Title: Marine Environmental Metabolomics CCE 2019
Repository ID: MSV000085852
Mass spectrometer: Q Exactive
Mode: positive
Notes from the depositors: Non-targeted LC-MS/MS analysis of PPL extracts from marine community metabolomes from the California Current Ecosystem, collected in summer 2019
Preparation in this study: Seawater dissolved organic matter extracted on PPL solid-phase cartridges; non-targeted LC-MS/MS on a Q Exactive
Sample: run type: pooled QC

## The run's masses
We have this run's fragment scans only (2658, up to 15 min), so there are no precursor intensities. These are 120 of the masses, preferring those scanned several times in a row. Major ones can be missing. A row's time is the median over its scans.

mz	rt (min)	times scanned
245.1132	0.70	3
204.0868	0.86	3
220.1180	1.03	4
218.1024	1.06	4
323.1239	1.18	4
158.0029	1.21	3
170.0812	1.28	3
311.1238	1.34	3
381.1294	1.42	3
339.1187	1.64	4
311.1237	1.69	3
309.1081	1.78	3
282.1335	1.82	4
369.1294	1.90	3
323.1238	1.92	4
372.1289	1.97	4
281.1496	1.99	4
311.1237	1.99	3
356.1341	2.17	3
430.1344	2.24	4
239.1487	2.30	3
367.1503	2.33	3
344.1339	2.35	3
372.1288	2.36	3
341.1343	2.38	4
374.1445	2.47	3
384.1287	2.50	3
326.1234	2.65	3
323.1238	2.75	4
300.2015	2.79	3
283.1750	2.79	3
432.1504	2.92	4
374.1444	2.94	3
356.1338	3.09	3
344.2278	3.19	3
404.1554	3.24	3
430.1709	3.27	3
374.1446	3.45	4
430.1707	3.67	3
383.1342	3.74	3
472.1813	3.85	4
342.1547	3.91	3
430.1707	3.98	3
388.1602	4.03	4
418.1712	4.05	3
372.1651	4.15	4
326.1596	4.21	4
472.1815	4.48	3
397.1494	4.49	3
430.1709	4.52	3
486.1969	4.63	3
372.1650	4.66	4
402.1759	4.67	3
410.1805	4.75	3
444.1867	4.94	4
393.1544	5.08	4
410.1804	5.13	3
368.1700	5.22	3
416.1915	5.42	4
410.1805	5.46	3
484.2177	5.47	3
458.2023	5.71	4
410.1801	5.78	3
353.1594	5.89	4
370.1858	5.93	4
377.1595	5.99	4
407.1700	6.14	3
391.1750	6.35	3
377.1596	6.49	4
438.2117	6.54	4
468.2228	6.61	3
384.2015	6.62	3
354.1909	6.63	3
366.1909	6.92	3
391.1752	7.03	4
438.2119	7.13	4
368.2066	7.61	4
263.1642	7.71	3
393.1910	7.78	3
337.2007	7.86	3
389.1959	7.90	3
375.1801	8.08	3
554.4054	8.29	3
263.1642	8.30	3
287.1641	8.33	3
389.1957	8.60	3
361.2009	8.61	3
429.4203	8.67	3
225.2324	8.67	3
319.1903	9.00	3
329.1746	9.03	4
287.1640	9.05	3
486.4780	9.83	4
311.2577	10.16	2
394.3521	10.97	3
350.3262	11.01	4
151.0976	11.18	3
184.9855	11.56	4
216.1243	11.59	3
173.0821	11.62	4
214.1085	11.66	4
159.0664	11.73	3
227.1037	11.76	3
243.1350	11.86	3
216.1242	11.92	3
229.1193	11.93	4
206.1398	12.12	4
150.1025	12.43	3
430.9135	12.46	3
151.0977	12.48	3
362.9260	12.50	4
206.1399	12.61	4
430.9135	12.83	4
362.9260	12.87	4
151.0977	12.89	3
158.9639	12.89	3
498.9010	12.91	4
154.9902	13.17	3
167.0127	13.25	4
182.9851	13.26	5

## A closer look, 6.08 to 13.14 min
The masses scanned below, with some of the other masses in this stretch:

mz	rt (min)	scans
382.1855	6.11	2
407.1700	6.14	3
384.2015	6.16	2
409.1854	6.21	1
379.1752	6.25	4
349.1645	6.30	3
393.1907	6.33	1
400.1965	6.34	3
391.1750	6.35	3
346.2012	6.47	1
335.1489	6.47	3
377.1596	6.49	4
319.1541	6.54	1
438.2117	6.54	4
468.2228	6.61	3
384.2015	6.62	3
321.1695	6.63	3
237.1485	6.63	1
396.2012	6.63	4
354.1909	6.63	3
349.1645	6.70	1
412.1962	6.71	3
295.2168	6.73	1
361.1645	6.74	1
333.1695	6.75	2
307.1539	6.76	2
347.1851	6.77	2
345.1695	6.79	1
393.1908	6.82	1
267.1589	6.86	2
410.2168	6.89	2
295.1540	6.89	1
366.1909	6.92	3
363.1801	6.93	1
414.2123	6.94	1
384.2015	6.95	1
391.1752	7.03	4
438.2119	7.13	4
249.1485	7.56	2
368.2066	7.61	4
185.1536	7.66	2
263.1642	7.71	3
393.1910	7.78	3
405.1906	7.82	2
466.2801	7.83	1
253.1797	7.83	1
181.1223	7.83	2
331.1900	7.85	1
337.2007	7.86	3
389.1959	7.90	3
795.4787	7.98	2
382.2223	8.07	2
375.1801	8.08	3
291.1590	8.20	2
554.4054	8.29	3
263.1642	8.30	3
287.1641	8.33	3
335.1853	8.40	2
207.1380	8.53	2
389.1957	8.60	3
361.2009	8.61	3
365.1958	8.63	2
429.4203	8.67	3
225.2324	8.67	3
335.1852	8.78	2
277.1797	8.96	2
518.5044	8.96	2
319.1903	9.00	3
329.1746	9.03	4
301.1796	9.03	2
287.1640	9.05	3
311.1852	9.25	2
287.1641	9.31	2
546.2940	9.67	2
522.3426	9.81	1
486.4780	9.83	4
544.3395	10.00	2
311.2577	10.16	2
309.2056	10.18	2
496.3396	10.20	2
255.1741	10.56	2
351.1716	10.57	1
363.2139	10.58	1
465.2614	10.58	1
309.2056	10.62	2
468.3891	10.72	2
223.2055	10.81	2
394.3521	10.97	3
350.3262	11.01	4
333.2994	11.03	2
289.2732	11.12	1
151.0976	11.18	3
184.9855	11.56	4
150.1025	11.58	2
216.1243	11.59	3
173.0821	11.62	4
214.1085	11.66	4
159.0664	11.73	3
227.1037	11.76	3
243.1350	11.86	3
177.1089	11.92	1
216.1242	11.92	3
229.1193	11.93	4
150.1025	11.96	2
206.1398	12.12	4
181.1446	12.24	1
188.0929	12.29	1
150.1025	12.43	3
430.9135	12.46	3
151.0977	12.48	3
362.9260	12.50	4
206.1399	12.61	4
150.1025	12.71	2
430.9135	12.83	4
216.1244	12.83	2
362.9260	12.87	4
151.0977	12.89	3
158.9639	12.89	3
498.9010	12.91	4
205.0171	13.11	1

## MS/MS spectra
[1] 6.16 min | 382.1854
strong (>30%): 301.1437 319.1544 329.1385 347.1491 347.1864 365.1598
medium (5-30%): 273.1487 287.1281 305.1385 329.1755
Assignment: C19H28NO7+; most likely C19H24O7 as [M+NH4]+. No structure assigned.
Assigned peaks:
273.1487 C17H21O3+
287.1281 C17H19O4+
301.1437 C18H21O4+
305.1385 C17H21O5+
319.1544 C18H23O5+
329.1385 C19H21O5+
347.1491 C19H23O6+
365.1598 C19H25O7+

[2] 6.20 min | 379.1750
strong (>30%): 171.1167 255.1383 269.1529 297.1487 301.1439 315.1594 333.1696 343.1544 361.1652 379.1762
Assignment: Ion formula C20H27O7+; adduct and structure open.
Assigned peaks:
171.1167 C13H15+
255.1383 C17H19O2+
297.1487 C19H21O3+
301.1439 C18H21O4+
315.1594 C19H23O4+
343.1544 C20H23O5+
361.1652 C20H25O6+
379.1762 C20H27O7+ precursor

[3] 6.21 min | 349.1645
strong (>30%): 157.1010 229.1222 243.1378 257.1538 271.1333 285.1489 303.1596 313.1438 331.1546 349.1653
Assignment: Ion formula C19H25O6+; adduct and structure open.
Assigned peaks:
229.1222 C15H17O2+
243.1378 C16H19O2+
257.1538 C17H21O2+
271.1333 C17H19O3+
285.1489 C18H21O3+
303.1596 C18H23O4+
313.1438 C19H21O4+
331.1546 C19H23O5+
349.1653 C19H25O6+ precursor

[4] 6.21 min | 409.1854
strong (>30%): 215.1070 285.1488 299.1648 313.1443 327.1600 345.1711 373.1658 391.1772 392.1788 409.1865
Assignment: C21H29O8+; most likely C21H28O8 as [M+H]+. No structure assigned.
Assigned peaks:
215.1070 C14H15O2+
285.1488 C18H21O3+
299.1648 C19H23O3+
313.1443 C19H21O4+
327.1600 C20H23O4+
345.1711 C20H25O5+
373.1658 C21H25O6+
391.1772 C21H27O7+
409.1865 C21H29O8+ precursor

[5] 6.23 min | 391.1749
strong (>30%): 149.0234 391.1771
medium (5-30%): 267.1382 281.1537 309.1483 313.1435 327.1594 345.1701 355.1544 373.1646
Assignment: Ion formula C21H27O7+; adduct and structure open.
Assigned peaks:
149.0234 C8H5O3+
267.1382 C18H19O2+
281.1537 C19H21O2+
313.1435 C19H21O4+
327.1594 C20H23O4+
345.1701 C20H25O5+
355.1544 C21H23O5+
373.1646 C21H25O6+
391.1771 C21H27O7+ precursor

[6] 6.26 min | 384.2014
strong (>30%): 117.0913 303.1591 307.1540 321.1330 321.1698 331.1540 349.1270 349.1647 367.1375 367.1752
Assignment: C19H30NO7+; most likely C19H26O7 as [M+NH4]+. No structure assigned.
Assigned peaks:
117.0913 C6H13O2+
303.1591 C18H23O4+
307.1540 C17H23O5+
321.1698 C18H25O5+
349.1647 C19H25O6+
367.1752 C19H27O7+

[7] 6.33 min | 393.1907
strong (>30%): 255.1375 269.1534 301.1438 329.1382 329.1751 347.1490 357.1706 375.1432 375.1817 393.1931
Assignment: Ion formula C21H29O7+; adduct and structure open.
Assigned peaks:
301.1438 C18H21O4+
329.1751 C20H25O4+
347.1490 C19H23O6+
357.1706 C21H25O5+
375.1817 C21H27O6+
393.1931 C21H29O7+ precursor

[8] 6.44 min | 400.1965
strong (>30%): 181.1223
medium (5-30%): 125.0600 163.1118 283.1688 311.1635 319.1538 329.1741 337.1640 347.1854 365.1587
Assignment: C19H30NO8+; most likely C19H26O8 as [M+NH4]+. No structure assigned.
Assigned peaks:
125.0600 C7H9O2+
163.1118 C11H15O+
181.1223 C11H17O2+

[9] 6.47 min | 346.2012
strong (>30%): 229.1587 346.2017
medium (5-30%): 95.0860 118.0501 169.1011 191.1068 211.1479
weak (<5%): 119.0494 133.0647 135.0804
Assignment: Ion formula C20H28NO4+; adduct and structure open.
Assigned peaks:
95.0860 C7H11+
118.0501 C4H8NO3+
119.0494 C8H7O+
133.0647 C9H9O+
135.0804 C9H11O+
169.1011 C13H13+
191.1068 C12H15O2+
211.1479 C16H19+
229.1587 C16H21O+
346.2017 C20H28NO4+ precursor

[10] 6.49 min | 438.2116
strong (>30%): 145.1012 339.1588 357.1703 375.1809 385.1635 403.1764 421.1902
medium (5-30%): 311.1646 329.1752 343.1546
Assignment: Ion formula C22H32NO8+; adduct and structure open.
Assigned peaks:
311.1646 C20H23O3+
329.1752 C20H25O4+
343.1546 C20H23O5+
357.1703 C21H25O5+
375.1809 C21H27O6+
403.1764 C22H27O7+

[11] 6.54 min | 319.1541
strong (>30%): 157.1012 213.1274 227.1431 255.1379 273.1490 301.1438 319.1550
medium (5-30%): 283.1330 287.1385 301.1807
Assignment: Ion formula C18H23O5+; adduct and structure open. Possibly formed in the source.
Assigned peaks:
213.1274 C15H17O+
227.1431 C16H19O+
255.1379 C17H19O2+
273.1490 C17H21O3+
283.1330 C18H19O3+
301.1438 C18H21O4+
319.1550 C18H23O5+ precursor

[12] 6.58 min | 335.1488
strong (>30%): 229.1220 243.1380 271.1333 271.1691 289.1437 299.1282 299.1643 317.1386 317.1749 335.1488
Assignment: Ion formula C18H23O6+; adduct and structure open.
Assigned peaks:
243.1380 C16H19O2+
271.1333 C17H19O3+
289.1437 C17H21O4+
299.1282 C18H19O4+
317.1386 C18H21O5+
335.1488 C18H23O6+ precursor

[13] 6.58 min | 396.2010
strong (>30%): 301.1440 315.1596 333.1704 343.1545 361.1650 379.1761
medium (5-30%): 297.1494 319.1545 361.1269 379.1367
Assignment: C20H30NO7+; most likely C20H26O7 as [M+NH4]+. No structure assigned.
Assigned peaks:
297.1494 C19H21O3+
301.1440 C18H21O4+
315.1596 C19H23O4+
319.1545 C18H23O5+
333.1704 C19H25O5+
343.1545 C20H23O5+
361.1650 C20H25O6+
379.1761 C20H27O7+

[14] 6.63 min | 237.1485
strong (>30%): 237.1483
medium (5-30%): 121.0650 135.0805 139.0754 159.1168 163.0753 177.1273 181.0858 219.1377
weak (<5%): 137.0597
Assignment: C14H21O3+; most likely C14H20O3 as [M+H]+. No structure assigned.
Assigned peaks:
121.0650 C8H9O+
135.0805 C9H11O+
137.0597 C8H9O2+
139.0754 C8H11O2+
159.1168 C12H15+
163.0753 C10H11O2+
177.1273 C12H17O+
181.0858 C10H13O3+
219.1377 C14H19O2+
237.1483 C14H21O3+ precursor

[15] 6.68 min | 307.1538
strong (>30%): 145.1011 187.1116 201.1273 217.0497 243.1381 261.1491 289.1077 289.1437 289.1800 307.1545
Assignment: Ion formula C17H23O5+; adduct and structure open. Possibly formed in the source.
Assigned peaks:
187.1116 C13H15O+
201.1273 C14H17O+
243.1381 C16H19O2+
261.1491 C16H21O3+
289.1437 C17H21O4+
307.1545 C17H23O5+ precursor

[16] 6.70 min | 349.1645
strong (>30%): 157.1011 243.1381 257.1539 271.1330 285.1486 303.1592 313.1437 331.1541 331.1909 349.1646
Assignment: Ion formula C19H25O6+; adduct and structure open.
Assigned peaks:
243.1381 C16H19O2+
257.1539 C17H21O2+
271.1330 C17H19O3+
285.1486 C18H21O3+
303.1592 C18H23O4+
313.1437 C19H21O4+
331.1541 C19H23O5+
349.1646 C19H25O6+ precursor

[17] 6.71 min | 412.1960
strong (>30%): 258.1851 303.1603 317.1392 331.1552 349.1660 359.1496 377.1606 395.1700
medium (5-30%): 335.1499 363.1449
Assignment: Ion formula C20H30NO8+; adduct and structure open.
Assigned peaks:
258.1851 C17H24NO+
303.1603 C18H23O4+
317.1392 C18H21O5+
331.1552 C19H23O5+
335.1499 C18H23O6+
349.1660 C19H25O6+
359.1496 C20H23O6+
363.1449 C19H23O7+
377.1606 C20H25O7+

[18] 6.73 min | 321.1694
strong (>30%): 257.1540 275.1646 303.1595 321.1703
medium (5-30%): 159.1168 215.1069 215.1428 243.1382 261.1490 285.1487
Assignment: Ion formula C18H25O5+; adduct and structure open.
Assigned peaks:
159.1168 C12H15+
215.1069 C14H15O2+
215.1428 C15H19O+
243.1382 C16H19O2+
257.1540 C17H21O2+
261.1490 C16H21O3+
275.1646 C17H23O3+
285.1487 C18H21O3+
303.1595 C18H23O4+
321.1703 C18H25O5+ precursor

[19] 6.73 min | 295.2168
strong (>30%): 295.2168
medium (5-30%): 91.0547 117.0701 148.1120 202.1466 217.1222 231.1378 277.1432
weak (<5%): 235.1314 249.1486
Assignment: Ion formula C20H27N2+; adduct and structure open.
Assigned peaks:
91.0547 C7H7+
117.0701 C9H9+
148.1120 C10H14N+
202.1466 C13H18N2+•
295.2168 C20H27N2+ precursor

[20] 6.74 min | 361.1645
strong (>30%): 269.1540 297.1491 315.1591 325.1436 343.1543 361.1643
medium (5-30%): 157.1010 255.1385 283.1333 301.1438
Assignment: Ion formula C20H25O6+; adduct and structure open.
Assigned peaks:
255.1385 C17H19O2+
269.1540 C18H21O2+
283.1333 C18H19O3+
297.1491 C19H21O3+
301.1438 C18H21O4+
315.1591 C19H23O4+
325.1436 C20H21O4+
343.1543 C20H23O5+
361.1643 C20H25O6+ precursor

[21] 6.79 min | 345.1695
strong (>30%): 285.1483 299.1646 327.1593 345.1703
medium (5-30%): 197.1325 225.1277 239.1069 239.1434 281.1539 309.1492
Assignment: Ion formula C20H25O5+; adduct and structure open.
Assigned peaks:
197.1325 C15H17+
225.1277 C16H17O+
239.1069 C16H15O2+
239.1434 C17H19O+
281.1539 C19H21O2+
299.1646 C19H23O3+
309.1492 C20H21O3+
327.1593 C20H23O4+
345.1703 C20H25O5+ precursor

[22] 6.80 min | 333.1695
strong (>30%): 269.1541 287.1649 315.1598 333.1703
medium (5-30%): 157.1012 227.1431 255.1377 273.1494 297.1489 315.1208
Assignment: Ion formula C19H25O5+; adduct and structure open.
Assigned peaks:
227.1431 C16H19O+
269.1541 C18H21O2+
273.1494 C17H21O3+
287.1649 C18H23O3+
297.1489 C19H21O3+
315.1598 C19H23O4+
333.1703 C19H25O5+ precursor

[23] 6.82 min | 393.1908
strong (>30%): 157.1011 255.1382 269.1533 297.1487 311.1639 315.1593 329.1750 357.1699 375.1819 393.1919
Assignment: Ion formula C21H29O7+; adduct and structure open.
Assigned peaks:
255.1382 C17H19O2+
297.1487 C19H21O3+
315.1593 C19H23O4+
329.1750 C20H25O4+
357.1699 C21H25O5+
375.1819 C21H27O6+
393.1919 C21H29O7+ precursor

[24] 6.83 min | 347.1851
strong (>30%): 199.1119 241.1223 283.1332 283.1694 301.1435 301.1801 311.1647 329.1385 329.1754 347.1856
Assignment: Ion formula C20H27O5+; adduct and structure open.
Assigned peaks:
199.1119 C14H15O+
241.1223 C16H17O2+
283.1332 C18H19O3+
283.1694 C19H23O2+
301.1435 C18H21O4+
301.1801 C19H25O3+
311.1647 C20H23O3+
329.1754 C20H25O4+
347.1856 C20H27O5+ precursor

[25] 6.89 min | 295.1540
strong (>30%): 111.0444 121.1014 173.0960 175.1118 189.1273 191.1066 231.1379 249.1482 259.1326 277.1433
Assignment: C16H23O5+; most likely C16H22O5 as [M+H]+. No structure assigned.
Assigned peaks:
111.0444 C6H7O2+
121.1014 C9H13+
173.0960 C12H13O+
175.1118 C12H15O+
189.1273 C13H17O+
191.1066 C12H15O2+
231.1379 C15H19O2+
277.1433 C16H21O4+

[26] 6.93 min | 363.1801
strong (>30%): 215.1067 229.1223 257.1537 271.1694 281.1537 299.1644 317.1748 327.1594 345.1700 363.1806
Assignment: Ion formula C20H27O6+; adduct and structure open.
Assigned peaks:
215.1067 C14H15O2+
229.1223 C15H17O2+
257.1537 C17H21O2+
271.1694 C18H23O2+
281.1537 C19H21O2+
299.1644 C19H23O3+
317.1748 C19H25O4+
327.1594 C20H23O4+
345.1700 C20H25O5+
363.1806 C20H27O6+ precursor

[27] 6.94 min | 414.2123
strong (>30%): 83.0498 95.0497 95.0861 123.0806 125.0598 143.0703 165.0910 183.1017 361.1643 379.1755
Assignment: C20H32NO8+; most likely C20H28O8 as [M+NH4]+. No structure assigned.
Assigned peaks:
83.0498 C5H7O+
95.0497 C6H7O+
95.0861 C7H11+
123.0806 C8H11O+
125.0598 C7H9O2+
143.0703 C7H11O3+
165.0910 C10H13O2+
183.1017 C10H15O3+
379.1755 C20H27O7+

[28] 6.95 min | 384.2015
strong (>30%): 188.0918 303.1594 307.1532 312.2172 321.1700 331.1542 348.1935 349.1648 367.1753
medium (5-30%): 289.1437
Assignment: Ion formula C19H30NO7+; adduct and structure open.
Assigned peaks:
188.0918 C8H14NO4+
289.1437 C17H21O4+
303.1594 C18H23O4+
312.2172 C17H30NO4+
321.1700 C18H25O5+
331.1542 C19H23O5+
349.1648 C19H25O6+
367.1753 C19H27O7+

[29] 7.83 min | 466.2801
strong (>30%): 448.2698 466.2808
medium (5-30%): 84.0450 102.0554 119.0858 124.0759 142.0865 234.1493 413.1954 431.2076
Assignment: Ion formula C25H40NO7+; adduct and structure open.
Assigned peaks:
84.0450 C4H6NO+
102.0554 C4H8NO2+
119.0858 C9H11+
124.0759 C7H10NO+
142.0865 C7H12NO2+
234.1493 C14H20NO2+
448.2698 C25H38NO6+
466.2808 C25H40NO7+ precursor

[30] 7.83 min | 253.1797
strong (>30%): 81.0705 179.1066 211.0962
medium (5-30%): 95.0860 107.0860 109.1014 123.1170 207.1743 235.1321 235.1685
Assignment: C15H25O3+; most likely C15H24O3 as [M+H]+. No structure assigned.
Assigned peaks:
81.0705 C6H9+
95.0860 C7H11+
107.0860 C8H11+
109.1014 C8H13+
123.1170 C9H15+
179.1066 C11H15O2+
207.1743 C14H23O+

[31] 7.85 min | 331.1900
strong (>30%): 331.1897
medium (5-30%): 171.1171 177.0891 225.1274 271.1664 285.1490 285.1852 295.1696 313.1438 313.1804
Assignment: Ion formula C20H27O4+; adduct and structure open.
Assigned peaks:
171.1171 C13H15+
225.1274 C16H17O+
285.1490 C18H21O3+
285.1852 C19H25O2+
295.1696 C20H23O2+
313.1804 C20H25O3+
331.1897 C20H27O4+ precursor

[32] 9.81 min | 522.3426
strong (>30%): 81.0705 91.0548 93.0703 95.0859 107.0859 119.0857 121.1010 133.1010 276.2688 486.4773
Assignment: Best ion formula, uncertain: C29H48NO7+.
Assigned peaks:
81.0705 C6H9+
91.0548 C7H7+
93.0703 C7H9+
95.0859 C7H11+
107.0859 C8H11+
119.0857 C9H11+
121.1010 C9H13+
276.2688 C19H34N+

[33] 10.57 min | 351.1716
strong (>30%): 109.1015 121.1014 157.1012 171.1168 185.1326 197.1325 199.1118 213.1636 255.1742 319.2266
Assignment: Fragments with one fitting formula: 121.1014 C9H13+, 109.1015 C8H13+.

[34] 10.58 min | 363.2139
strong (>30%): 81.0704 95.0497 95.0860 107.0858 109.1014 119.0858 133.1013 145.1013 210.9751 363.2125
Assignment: C19H32NaO5+; most likely C19H32O5 as [M+Na]+. No structure assigned. Another ion of the same compound would help confirm this.
Assigned peaks:
81.0704 C6H9+
95.0497 C6H7O+
95.0860 C7H11+
107.0858 C8H11+
109.1014 C8H13+
119.0858 C9H11+
363.2125 C19H32NaO5+ precursor

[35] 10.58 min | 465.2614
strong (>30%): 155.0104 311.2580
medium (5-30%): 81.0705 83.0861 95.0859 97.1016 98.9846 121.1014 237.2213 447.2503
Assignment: Best ion formula, uncertain: C22H42O8P+.

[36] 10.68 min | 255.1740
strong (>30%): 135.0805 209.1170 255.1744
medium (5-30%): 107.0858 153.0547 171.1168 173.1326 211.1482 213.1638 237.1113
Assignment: Ion formula C18H23O+; adduct and structure open.
Assigned peaks:
107.0858 C8H11+
135.0805 C9H11O+
171.1168 C13H15+
173.1326 C13H17+
211.1482 C16H19+
213.1638 C16H21+
255.1744 C18H23O+ precursor
Candidates for C18H24O2 [M+H-H2O]+, with the chance of each:
14% CC(=CC=CC(C)=CC(=O)O)C=C1CCCC(C)=C1C
86% not listed

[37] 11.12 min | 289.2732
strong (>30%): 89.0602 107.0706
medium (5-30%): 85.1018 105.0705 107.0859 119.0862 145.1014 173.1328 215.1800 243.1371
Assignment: C17H37O3+; most likely C17H36O3 as [M+H]+. No structure assigned. This scan alone may not settle the call.
Assigned peaks:
85.1018 C6H13+
107.0706 C4H11O3+
107.0859 C8H11+

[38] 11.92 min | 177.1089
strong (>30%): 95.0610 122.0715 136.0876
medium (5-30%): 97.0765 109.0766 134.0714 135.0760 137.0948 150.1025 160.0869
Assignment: Unknown.

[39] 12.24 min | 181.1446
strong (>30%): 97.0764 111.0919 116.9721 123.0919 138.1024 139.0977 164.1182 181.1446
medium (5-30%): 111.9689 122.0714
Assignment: Best ion formula, uncertain: C9H17N4+.
Assigned peaks:
97.0764 C5H9N2+
111.0919 C6H11N2+
122.0714 C6H8N3+
123.0919 C7H11N2+
138.1024 C7H12N3+
139.0977 C6H11N4+
164.1182 C9H14N3+
181.1446 C9H17N4+ precursor

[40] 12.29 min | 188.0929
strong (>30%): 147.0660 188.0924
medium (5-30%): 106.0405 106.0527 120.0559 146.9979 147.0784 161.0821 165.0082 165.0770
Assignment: Ion formula C9H10N5+; adduct and structure open. This scan alone may not settle the call.
Assigned peaks:
106.0405 C5H4N3+
106.0527 C6H6N2+•
120.0559 C6H6N3+
147.0660 C7H7N4+
161.0821 C8H9N4+
188.0924 C9H10N5+ precursor

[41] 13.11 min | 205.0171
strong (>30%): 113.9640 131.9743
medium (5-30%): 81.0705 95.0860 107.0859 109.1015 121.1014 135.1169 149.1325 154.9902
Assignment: Likely iron adduct ion: FeC7H9N4+.

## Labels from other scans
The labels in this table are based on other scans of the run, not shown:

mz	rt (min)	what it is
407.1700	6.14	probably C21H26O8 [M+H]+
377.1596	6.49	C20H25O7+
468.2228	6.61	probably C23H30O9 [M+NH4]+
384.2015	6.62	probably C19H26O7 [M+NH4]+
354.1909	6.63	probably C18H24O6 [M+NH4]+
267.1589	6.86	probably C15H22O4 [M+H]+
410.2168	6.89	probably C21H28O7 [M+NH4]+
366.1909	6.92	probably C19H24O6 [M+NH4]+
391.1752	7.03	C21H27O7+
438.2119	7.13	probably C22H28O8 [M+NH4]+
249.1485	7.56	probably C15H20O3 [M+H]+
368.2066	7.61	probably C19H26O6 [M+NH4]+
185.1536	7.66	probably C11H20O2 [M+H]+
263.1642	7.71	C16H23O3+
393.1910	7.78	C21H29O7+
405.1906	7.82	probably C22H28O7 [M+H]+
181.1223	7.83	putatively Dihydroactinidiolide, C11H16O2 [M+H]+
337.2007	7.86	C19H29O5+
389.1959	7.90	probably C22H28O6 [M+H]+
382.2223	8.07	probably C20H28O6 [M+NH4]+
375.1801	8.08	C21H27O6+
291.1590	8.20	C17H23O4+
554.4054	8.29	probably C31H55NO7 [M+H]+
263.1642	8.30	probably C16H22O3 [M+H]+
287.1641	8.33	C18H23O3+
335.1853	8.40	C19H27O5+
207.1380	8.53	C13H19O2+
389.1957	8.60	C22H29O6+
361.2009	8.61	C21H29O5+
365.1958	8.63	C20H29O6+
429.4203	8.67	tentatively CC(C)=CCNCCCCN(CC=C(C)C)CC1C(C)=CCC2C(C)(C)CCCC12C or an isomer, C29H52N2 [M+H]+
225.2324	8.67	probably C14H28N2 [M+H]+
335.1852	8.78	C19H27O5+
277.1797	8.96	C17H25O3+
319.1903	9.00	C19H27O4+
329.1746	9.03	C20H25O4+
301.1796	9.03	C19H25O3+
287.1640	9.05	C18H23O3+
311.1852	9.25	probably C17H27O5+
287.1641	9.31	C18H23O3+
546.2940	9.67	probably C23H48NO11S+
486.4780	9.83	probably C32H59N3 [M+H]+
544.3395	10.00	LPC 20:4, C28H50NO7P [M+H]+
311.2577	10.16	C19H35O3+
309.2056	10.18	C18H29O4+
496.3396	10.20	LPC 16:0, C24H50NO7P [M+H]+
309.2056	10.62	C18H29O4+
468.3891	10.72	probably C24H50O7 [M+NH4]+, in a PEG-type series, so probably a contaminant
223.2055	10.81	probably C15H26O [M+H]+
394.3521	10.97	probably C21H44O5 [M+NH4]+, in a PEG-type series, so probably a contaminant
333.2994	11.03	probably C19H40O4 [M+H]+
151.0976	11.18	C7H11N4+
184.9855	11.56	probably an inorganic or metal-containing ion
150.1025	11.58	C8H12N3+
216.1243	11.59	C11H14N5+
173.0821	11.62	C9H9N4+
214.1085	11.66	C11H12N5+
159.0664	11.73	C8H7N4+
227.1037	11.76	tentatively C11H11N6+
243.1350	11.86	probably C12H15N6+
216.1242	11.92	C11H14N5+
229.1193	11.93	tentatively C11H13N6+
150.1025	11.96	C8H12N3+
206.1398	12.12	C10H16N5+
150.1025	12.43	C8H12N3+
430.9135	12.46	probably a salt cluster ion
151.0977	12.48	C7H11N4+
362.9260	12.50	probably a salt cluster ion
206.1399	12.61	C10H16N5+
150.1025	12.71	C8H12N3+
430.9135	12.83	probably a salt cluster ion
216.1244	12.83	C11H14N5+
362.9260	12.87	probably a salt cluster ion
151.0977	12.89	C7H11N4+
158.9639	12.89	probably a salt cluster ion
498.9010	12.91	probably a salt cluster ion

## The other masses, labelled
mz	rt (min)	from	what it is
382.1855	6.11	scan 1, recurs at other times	probably C19H24O7 [M+NH4]+ (perhaps background, or a peak's tail)
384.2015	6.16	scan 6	probably C19H26O7 [M+NH4]+
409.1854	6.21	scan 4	probably C21H28O8 [M+H]+
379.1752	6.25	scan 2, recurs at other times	C20H27O7+ (perhaps background, or a peak's tail)
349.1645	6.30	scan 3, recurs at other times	C19H25O6+ (perhaps background, or a peak's tail)
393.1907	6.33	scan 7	C21H29O7+
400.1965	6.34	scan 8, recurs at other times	probably C19H26O8 [M+NH4]+ (perhaps background, or a peak's tail)
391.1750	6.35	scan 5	C21H27O7+
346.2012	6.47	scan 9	C20H28NO4+
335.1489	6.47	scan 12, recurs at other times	C18H23O6+ (perhaps background, or a peak's tail)
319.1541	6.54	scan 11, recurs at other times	C18H23O5+ (perhaps background, or a peak's tail)
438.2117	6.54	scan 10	C22H32NO8+
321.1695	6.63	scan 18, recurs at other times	C18H25O5+ (perhaps background, or a peak's tail)
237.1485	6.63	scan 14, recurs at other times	probably C14H20O3 [M+H]+ (perhaps background, or a peak's tail)
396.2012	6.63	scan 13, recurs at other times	probably C20H26O7 [M+NH4]+ (perhaps background, or a peak's tail)
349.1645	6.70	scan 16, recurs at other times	C19H25O6+ (perhaps background, or a peak's tail)
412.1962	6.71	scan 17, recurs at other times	C20H30NO8+ (perhaps background, or a peak's tail)
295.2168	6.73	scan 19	C20H27N2+
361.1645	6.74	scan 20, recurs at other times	C20H25O6+ (perhaps background, or a peak's tail)
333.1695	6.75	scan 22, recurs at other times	C19H25O5+ (perhaps background, or a peak's tail)
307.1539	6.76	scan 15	probably C17H23O5+
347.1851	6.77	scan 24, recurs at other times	C20H27O5+ (perhaps background, or a peak's tail)
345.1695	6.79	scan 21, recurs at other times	C20H25O5+ (perhaps background, or a peak's tail)
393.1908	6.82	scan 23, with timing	probably [M+H]+ of the molecule that gives 410.2168 (C21H28O7)
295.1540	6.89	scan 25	probably C16H22O5 [M+H]+
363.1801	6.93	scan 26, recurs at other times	C20H27O6+ (perhaps background, or a peak's tail)
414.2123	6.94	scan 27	probably C20H28O8 [M+NH4]+
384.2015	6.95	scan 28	C19H30NO7+
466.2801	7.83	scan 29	C25H40NO7+
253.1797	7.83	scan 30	probably C15H24O3 [M+H]+
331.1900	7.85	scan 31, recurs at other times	C20H27O4+ (perhaps background, or a peak's tail)
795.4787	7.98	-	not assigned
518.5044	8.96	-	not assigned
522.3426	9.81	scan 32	tentatively C29H48NO7+
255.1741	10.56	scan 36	C18H23O+
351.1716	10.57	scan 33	not assigned
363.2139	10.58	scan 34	probably C19H32O5 [M+Na]+
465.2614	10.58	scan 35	tentatively C22H42O8P+
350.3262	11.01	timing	probably [M+NH4]+ of the molecule that gives 333.2994 (C19H40O4)
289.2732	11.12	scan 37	probably C17H36O3 [M+H]+
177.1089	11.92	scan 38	not assigned
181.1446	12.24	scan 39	tentatively C9H17N4+
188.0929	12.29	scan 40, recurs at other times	probably C9H10N5+ (perhaps background, or a peak's tail)
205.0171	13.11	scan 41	probably an iron adduct ion

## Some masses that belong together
- At 6.89 min, 2 masses probably come from one molecule, C21H28O7: 410.2168 [M+NH4]+ and 393.1908 [M+H]+.
- At 11.03 min, 2 masses probably come from one molecule, C19H40O4: 333.2994 [M+H]+ and 350.3262 [M+NH4]+.